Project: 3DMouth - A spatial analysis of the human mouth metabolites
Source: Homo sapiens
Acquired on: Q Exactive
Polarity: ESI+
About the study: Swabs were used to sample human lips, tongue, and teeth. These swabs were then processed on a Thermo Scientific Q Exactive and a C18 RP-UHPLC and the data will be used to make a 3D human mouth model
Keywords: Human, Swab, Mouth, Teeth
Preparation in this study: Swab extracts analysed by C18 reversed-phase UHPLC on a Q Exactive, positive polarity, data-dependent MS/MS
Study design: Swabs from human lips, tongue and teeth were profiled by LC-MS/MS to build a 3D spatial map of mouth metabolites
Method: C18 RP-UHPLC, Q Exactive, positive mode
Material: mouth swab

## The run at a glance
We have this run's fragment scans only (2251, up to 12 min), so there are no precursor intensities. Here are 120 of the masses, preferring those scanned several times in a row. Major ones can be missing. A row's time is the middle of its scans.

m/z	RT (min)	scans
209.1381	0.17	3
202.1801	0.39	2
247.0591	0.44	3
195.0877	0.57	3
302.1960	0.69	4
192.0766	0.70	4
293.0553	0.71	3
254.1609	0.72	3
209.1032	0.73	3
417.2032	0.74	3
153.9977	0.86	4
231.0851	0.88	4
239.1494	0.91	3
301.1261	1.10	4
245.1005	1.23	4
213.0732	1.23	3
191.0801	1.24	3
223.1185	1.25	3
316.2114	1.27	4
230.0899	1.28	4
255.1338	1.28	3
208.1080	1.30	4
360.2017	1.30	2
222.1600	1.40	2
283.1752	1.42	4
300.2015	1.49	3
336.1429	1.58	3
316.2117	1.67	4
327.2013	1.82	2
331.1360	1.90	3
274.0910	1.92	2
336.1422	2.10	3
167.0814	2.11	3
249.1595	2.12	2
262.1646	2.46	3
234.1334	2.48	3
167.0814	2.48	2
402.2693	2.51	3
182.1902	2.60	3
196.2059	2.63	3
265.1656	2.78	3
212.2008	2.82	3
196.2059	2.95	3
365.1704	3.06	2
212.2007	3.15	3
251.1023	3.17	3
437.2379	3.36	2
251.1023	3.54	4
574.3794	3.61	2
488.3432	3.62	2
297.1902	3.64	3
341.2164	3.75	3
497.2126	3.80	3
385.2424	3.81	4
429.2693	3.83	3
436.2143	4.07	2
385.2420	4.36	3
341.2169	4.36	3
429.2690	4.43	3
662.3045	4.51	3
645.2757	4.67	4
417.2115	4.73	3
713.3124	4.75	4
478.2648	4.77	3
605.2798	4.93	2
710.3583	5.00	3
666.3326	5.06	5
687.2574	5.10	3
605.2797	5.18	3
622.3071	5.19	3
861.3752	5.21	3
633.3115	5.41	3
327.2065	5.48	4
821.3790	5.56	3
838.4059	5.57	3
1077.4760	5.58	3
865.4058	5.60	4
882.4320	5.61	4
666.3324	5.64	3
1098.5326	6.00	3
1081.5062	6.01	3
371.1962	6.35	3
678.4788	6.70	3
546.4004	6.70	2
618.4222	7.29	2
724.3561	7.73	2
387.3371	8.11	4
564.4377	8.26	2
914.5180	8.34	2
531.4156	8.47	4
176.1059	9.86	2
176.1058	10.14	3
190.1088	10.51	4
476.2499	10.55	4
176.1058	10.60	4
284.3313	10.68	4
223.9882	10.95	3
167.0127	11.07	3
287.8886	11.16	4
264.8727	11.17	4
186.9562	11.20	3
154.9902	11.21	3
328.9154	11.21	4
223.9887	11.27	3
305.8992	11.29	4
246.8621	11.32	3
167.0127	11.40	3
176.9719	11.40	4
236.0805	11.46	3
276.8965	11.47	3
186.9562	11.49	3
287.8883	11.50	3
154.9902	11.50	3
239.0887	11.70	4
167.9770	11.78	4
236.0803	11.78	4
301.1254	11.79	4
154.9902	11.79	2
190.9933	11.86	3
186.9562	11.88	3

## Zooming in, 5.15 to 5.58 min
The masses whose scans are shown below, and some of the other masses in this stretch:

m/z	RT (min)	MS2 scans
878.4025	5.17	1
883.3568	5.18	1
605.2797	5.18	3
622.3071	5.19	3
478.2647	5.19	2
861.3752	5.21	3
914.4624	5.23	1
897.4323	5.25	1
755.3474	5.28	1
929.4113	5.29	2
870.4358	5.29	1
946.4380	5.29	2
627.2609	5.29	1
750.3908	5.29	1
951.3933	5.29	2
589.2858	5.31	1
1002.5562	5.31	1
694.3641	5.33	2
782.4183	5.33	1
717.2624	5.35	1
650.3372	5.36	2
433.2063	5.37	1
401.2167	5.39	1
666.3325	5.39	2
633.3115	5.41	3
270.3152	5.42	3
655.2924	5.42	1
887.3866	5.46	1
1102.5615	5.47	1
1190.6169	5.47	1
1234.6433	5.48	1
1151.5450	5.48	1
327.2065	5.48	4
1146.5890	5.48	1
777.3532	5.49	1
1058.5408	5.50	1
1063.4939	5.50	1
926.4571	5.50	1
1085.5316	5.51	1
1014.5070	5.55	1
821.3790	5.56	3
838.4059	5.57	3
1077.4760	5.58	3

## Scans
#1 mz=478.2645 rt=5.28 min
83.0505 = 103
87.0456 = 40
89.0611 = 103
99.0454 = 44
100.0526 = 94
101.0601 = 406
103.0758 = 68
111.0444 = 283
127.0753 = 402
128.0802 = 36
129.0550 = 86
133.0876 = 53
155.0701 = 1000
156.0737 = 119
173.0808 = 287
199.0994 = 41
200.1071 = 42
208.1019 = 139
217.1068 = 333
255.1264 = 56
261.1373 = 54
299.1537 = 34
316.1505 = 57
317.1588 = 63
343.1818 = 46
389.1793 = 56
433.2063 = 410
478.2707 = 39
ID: Candidate ion formulas, none certain: C26H40NO5S+ 0.13. Precursor loses C2H7N to 433.2063. Fragments with one fitting formula: 89.0611 C4H9O2+.

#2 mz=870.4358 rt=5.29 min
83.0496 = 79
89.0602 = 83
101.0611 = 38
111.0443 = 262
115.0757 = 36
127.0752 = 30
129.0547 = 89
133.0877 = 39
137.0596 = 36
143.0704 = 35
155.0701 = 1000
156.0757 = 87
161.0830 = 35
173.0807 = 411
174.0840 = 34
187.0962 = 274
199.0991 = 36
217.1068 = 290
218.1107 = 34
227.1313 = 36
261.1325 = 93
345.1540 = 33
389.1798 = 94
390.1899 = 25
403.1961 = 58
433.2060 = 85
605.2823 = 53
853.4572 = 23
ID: Ion formula probably C39H68NO20+. A better scan would help confirm this.
Peaks: 83.0496 C5H7O+; 89.0602 C4H9O2+; 111.0443 C6H7O2+; 129.0547 C6H9O3+; 173.0807 C8H13O4+; 187.0962 C9H15O4+; 217.1068 C10H17O5+; 261.1325 C12H21O6+; 403.1961 C19H31O9+; 605.2823 C28H45O14+

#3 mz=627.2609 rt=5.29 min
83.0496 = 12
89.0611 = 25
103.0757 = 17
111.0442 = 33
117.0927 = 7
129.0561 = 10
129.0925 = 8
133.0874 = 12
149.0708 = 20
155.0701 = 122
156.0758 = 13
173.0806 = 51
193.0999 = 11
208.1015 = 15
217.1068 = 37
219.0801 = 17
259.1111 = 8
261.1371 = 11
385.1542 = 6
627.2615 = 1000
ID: Ion formula probably C28H44NaO14+. This ion alone may not settle the call.
Peaks: 83.0496 C5H7O+; 89.0611 C4H9O2+; 103.0757 C5H11O2+; 111.0442 C6H7O2+; 117.0927 C6H13O2+; 129.0561 C6H9O3+; 129.0925 C7H13O2+; 385.1542 C18H25O9+; 627.2615 C28H44NaO14+ (precursor)

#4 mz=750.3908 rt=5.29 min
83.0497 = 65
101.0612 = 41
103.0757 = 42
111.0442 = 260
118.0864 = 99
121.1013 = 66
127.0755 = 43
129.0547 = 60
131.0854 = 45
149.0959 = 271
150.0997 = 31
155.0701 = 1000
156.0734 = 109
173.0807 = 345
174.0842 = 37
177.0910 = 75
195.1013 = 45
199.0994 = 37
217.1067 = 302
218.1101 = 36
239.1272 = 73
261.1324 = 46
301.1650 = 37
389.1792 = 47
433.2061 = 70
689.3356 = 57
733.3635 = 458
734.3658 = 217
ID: Candidate ion formulas, none certain: C35H60NO16+ 0.55; C48H52N3O5+ 0.15. If C35H60NO16+: assigned product ions: 733.3635 C35H57O16+, 689.3356 C33H53O15+, 433.2061 C20H33O10+, 261.1324 C12H21O6+, 239.1272 C13H19O4+, 217.1067 C10H17O5+, 195.1013 C11H15O3+, 177.0910 C11H13O2+, 173.0807 C8H13O4+, 149.0959 C10H13O+, 131.0854 C10H11+, 129.0547 C6H9O3+, 127.0755 C7H11O2+, 121.1013 C9H13+, 111.0442 C6H7O2+, 103.0757 C5H11O2+, 101.0612 C5H9O2+, 83.0497 C5H7O+. Precursor loses NH3 to 733.3635.

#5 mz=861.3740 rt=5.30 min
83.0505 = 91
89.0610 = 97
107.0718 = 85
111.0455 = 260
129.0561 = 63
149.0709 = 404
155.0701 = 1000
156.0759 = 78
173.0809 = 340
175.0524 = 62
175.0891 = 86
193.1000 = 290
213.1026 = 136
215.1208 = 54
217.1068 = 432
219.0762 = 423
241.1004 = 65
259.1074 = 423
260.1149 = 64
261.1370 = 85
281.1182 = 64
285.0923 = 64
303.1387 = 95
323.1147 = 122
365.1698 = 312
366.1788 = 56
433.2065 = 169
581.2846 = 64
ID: Fragments with one fitting formula: 111.0455 C6H7O2+, 89.0610 C4H9O2+, 83.0505 C5H7O+.

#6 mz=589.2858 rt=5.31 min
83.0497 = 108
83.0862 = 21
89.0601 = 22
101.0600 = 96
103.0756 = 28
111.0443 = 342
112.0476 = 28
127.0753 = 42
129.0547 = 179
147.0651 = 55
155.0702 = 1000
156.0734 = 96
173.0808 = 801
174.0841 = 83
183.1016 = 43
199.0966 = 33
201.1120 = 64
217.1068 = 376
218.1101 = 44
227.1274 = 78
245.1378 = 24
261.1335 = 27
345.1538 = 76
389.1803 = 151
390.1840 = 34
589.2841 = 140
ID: Ion formula probably C28H45O13+.
Peaks: 83.0497 C5H7O+; 101.0600 C5H9O2+; 111.0443 C6H7O2+; 127.0753 C7H11O2+; 129.0547 C6H9O3+; 147.0651 C6H11O4+; 173.0808 C8H13O4+; 183.1016 C10H15O3+; 201.1120 C10H17O4+; 217.1068 C10H17O5+; 227.1274 C12H19O4+; 345.1538 C16H25O8+; 389.1803 C18H29O9+; 589.2841 C28H45O13+ (precursor)

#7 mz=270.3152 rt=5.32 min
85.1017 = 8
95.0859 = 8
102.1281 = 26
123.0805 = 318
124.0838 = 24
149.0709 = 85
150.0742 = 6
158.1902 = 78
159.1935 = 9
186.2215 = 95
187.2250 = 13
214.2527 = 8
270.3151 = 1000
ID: Ion formula C18H40N+; adduct and structure open.

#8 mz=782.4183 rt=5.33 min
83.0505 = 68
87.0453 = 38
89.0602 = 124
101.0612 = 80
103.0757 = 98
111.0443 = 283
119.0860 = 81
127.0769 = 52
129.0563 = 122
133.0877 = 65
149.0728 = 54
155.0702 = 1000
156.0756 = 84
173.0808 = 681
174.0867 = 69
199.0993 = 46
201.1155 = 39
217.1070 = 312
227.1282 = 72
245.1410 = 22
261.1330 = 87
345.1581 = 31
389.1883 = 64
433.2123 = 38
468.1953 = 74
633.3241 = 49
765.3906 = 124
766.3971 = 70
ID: Precursor loses NH3 to 765.3906. Fragments with one fitting formula: 127.0769 C7H11O2+, 119.0860 C9H11+, 101.0612 C5H9O2+, 89.0602 C4H9O2+.

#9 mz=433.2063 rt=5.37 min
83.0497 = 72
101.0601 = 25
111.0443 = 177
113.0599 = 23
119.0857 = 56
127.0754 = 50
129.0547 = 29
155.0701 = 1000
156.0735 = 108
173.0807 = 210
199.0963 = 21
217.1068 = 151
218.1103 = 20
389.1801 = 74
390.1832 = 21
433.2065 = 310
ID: [M+H]+ of C20H32O10; best candidate, uncertain: 1,4,7,14,17,20-hexaoxacyclohexacosane-8,13,21,26-tetrone, O=C1CCCCC(=O)OCCOCCOC(=O)CCCCC(=O)OCCOCCO1. Class: Carboxylic acids and derivatives.
Peaks: 83.0497 C5H7O+; 111.0443 C6H7O2+; 119.0857 C9H11+; 127.0754 C7H11O2+; 173.0807 C8H13O4+; 217.1068 C10H17O5+; 389.1801 C18H29O9+; 433.2065 C20H33O10+ (precursor)
Candidates for C20H32O10 [M+H]+, with the chance of each: 1,4,7,14,17,20-hexaoxacyclohexacosane-8,13,21,26-tetrone, O=C1CCCCC(=O)OCCOCCOC(=O)CCCCC(=O)OCCOCCO1, p=67%; none of these, p=33%

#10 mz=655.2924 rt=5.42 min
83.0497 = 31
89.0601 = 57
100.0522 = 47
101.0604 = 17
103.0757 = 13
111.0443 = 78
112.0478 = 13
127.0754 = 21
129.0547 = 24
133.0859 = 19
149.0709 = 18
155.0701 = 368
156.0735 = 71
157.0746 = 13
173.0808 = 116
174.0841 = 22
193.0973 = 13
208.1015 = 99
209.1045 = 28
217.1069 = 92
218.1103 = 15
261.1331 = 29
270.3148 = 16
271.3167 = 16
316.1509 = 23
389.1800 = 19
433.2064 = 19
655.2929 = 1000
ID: Ion C30H48NaO14+, likely [M+Na]+ of C30H48O14; structure open. This ion alone may not settle the call.
Peaks: 83.0497 C5H7O+; 89.0601 C4H9O2+; 101.0604 C5H9O2+; 111.0443 C6H7O2+; 127.0754 C7H11O2+; 129.0547 C6H9O3+; 173.0808 C8H13O4+; 655.2929 C30H48NaO14+ (precursor)

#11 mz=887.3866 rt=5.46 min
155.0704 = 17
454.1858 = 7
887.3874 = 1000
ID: Ion formula probably C40H64NaO20+. A better scan would help confirm this.

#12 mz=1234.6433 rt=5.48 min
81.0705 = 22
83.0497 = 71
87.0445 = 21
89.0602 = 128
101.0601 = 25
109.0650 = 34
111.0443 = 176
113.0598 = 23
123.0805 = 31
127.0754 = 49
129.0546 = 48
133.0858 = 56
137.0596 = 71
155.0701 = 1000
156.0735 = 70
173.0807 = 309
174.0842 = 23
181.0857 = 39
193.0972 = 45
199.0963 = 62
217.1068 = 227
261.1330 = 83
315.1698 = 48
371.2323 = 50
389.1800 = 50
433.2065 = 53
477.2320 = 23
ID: Ion formula probably C56H100NO28+. This ion alone may not settle the call.
Peaks: 83.0497 C5H7O+; 89.0602 C4H9O2+; 111.0443 C6H7O2+; 127.0754 C7H11O2+; 129.0546 C6H9O3+; 137.0596 C8H9O2+; 173.0807 C8H13O4+; 199.0963 C10H15O4+; 217.1068 C10H17O5+; 261.1330 C12H21O6+; 389.1800 C18H29O9+

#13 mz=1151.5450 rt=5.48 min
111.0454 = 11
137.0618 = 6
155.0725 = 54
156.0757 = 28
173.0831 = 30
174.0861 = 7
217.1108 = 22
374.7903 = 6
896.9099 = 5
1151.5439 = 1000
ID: Ion formula probably C52H88NaO26+. This ion alone may not settle the call.

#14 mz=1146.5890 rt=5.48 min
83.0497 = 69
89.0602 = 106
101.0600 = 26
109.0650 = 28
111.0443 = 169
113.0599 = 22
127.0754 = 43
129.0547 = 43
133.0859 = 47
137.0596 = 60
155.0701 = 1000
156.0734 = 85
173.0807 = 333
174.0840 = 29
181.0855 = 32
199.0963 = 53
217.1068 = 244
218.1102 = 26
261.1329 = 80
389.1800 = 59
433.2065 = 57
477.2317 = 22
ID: Ion C52H92NO26+, likely [2M+NH4]+ of C26H44O13; structure open. Class: Carboxylic acids and derivatives. This ion alone may not settle the call.
Peaks: 83.0497 C5H7O+; 89.0602 C4H9O2+; 111.0443 C6H7O2+; 127.0754 C7H11O2+; 129.0547 C6H9O3+; 137.0596 C8H9O2+; 173.0807 C8H13O4+; 199.0963 C10H15O4+; 217.1068 C10H17O5+; 261.1329 C12H21O6+; 389.1800 C18H29O9+

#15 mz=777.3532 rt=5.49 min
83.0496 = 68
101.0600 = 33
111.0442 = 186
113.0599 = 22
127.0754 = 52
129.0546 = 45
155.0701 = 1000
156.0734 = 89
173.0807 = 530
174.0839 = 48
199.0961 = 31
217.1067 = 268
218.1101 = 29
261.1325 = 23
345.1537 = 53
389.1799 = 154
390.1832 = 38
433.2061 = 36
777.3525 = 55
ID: Ion C36H57O18+, likely [2M+H]+ of C18H28O9; structure open. This ion alone may not settle the call.
Peaks: 83.0496 C5H7O+; 111.0442 C6H7O2+; 127.0754 C7H11O2+; 129.0546 C6H9O3+; 173.0807 C8H13O4+; 217.1067 C10H17O5+; 345.1537 C16H25O8+; 389.1799 C18H29O9+; 777.3525 C36H57O18+ (precursor)

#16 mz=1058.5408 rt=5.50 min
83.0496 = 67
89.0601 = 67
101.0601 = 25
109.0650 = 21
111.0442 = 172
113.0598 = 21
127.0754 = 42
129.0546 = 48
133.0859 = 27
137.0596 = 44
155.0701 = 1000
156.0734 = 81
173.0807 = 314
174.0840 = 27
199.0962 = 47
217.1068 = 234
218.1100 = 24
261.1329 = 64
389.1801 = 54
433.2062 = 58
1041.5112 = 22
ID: Ion formula probably C48H84NO24+.
Peaks: 83.0496 C5H7O+; 89.0601 C4H9O2+; 111.0442 C6H7O2+; 127.0754 C7H11O2+; 129.0546 C6H9O3+; 137.0596 C8H9O2+; 173.0807 C8H13O4+; 199.0962 C10H15O4+; 217.1068 C10H17O5+; 261.1329 C12H21O6+; 389.1801 C18H29O9+

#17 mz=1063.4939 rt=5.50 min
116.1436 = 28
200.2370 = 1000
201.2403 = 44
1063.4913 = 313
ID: Ion formula probably C48H80NaO24+. This ion alone may not settle the call. Some main peaks are unassigned, so the spectrum may be mixed.

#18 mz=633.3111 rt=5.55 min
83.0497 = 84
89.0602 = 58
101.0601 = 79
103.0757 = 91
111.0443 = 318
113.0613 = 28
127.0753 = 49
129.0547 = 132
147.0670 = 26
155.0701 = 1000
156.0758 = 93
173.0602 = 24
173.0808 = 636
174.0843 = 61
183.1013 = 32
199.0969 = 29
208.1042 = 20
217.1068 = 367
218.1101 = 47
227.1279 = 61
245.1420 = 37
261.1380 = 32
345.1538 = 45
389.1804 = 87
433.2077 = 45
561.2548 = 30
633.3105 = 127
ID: Elutes with scan 10, and together they fit one molecule, C30H48O14, as [M+Na]+ there and [M+H]+ here. The ion is then C30H49O14+.
Peaks: 83.0497 C5H7O+; 89.0602 C4H9O2+; 101.0601 C5H9O2+; 103.0757 C5H11O2+; 111.0443 C6H7O2+; 127.0753 C7H11O2+; 129.0547 C6H9O3+; 173.0808 C8H13O4+; 217.1068 C10H17O5+; 227.1279 C12H19O4+; 345.1538 C16H25O8+; 389.1804 C18H29O9+; 433.2077 C20H33O10+; 633.3105 C30H49O14+ (precursor)

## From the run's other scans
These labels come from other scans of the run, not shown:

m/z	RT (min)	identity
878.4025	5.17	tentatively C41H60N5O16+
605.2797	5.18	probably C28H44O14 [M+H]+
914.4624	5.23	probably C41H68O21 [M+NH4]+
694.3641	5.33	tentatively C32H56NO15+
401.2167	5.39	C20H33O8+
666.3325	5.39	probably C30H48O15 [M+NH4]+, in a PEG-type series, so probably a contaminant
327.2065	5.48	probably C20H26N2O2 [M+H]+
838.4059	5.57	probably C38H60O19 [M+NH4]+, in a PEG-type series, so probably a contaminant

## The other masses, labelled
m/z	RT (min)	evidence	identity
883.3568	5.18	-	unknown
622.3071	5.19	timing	probably [M+NH4]+ of the molecule that gives 605.2797 (C28H44O14)
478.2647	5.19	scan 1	unknown
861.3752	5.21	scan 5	unknown
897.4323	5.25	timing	probably [M+H]+ of the molecule that gives 914.4624 (C41H68O21)
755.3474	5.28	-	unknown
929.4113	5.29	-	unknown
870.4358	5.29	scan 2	tentatively C39H68NO20+
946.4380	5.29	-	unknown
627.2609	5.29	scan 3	tentatively C28H44NaO14+
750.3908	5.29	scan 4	unknown
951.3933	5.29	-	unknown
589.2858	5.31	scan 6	tentatively C28H45O13+
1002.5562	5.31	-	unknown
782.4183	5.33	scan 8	unknown
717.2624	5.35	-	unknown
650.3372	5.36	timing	probably [M+NH4]+ of the molecule that gives 655.2924 (C30H48O14)
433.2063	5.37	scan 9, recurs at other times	tentatively 1,4,7,14,17,20-hexaoxacyclohexacosane-8,13,21,26-tetrone, C20H32O10 [M+H]+, usually a lab contaminant (perhaps background, or a peak's tail)
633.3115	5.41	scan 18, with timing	probably [M+H]+ of the molecule that gives 655.2924 (C30H48O14)
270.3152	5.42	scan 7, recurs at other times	probably C18H40N+ (perhaps background, or a peak's tail)
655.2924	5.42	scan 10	probably C30H48O14 [M+Na]+
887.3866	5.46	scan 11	tentatively C40H64NaO20+
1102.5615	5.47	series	likely a PEG-type polymer or detergent, in a series with steps of C2H4O
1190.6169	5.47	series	likely a PEG-type polymer or detergent, in a series with steps of C2H4O
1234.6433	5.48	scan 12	tentatively C56H100NO28+, in a PEG-type series, so probably a contaminant
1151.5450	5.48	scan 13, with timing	probably [2M+Na]+ of the molecule that gives 1146.5890 (C26H44O13), in a PEG-type series, so probably a contaminant
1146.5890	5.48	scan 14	probably C26H44O13 [2M+NH4]+, in a PEG-type series, so probably a contaminant
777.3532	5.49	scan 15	probably C18H28O9 [2M+H]+
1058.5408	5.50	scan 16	tentatively C48H84NO24+, in a PEG-type series, so probably a contaminant
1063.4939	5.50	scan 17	tentatively C48H80NaO24+ (the spectrum may be mixed)
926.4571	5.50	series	likely a PEG-type polymer or detergent, in a series with steps of C2H4O
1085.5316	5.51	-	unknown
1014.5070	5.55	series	likely a PEG-type polymer or detergent, in a series with steps of C2H4O
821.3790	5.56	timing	probably [M+H]+ of the molecule that gives 838.4059 (C38H60O19), in a PEG-type series, so probably a contaminant
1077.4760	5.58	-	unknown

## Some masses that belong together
- At 5.18 min, 2 masses probably come from one molecule, C28H44O14: 605.2797 [M+H]+ and 622.3071 [M+NH4]+.
- At 5.23 min, 2 masses probably come from one molecule, C41H68O21: 914.4624 [M+NH4]+ and 897.4323 [M+H]+.
- At 5.42 min, 3 masses probably come from one molecule, C30H48O14: 655.2924 [M+Na]+, 633.3115 [M+H]+ and 650.3372 [M+NH4]+.
- At 5.48 min, 2 masses probably come from one molecule, C26H44O13, in a PEG-type series, so probably a contaminant: 1146.5890 [2M+NH4]+ and 1151.5450 [2M+Na]+.
- At 5.57 min, 2 masses probably come from one molecule, C38H60O19, in a PEG-type series, so probably a contaminant: 838.4059 [M+NH4]+ and 821.3790 [M+H]+.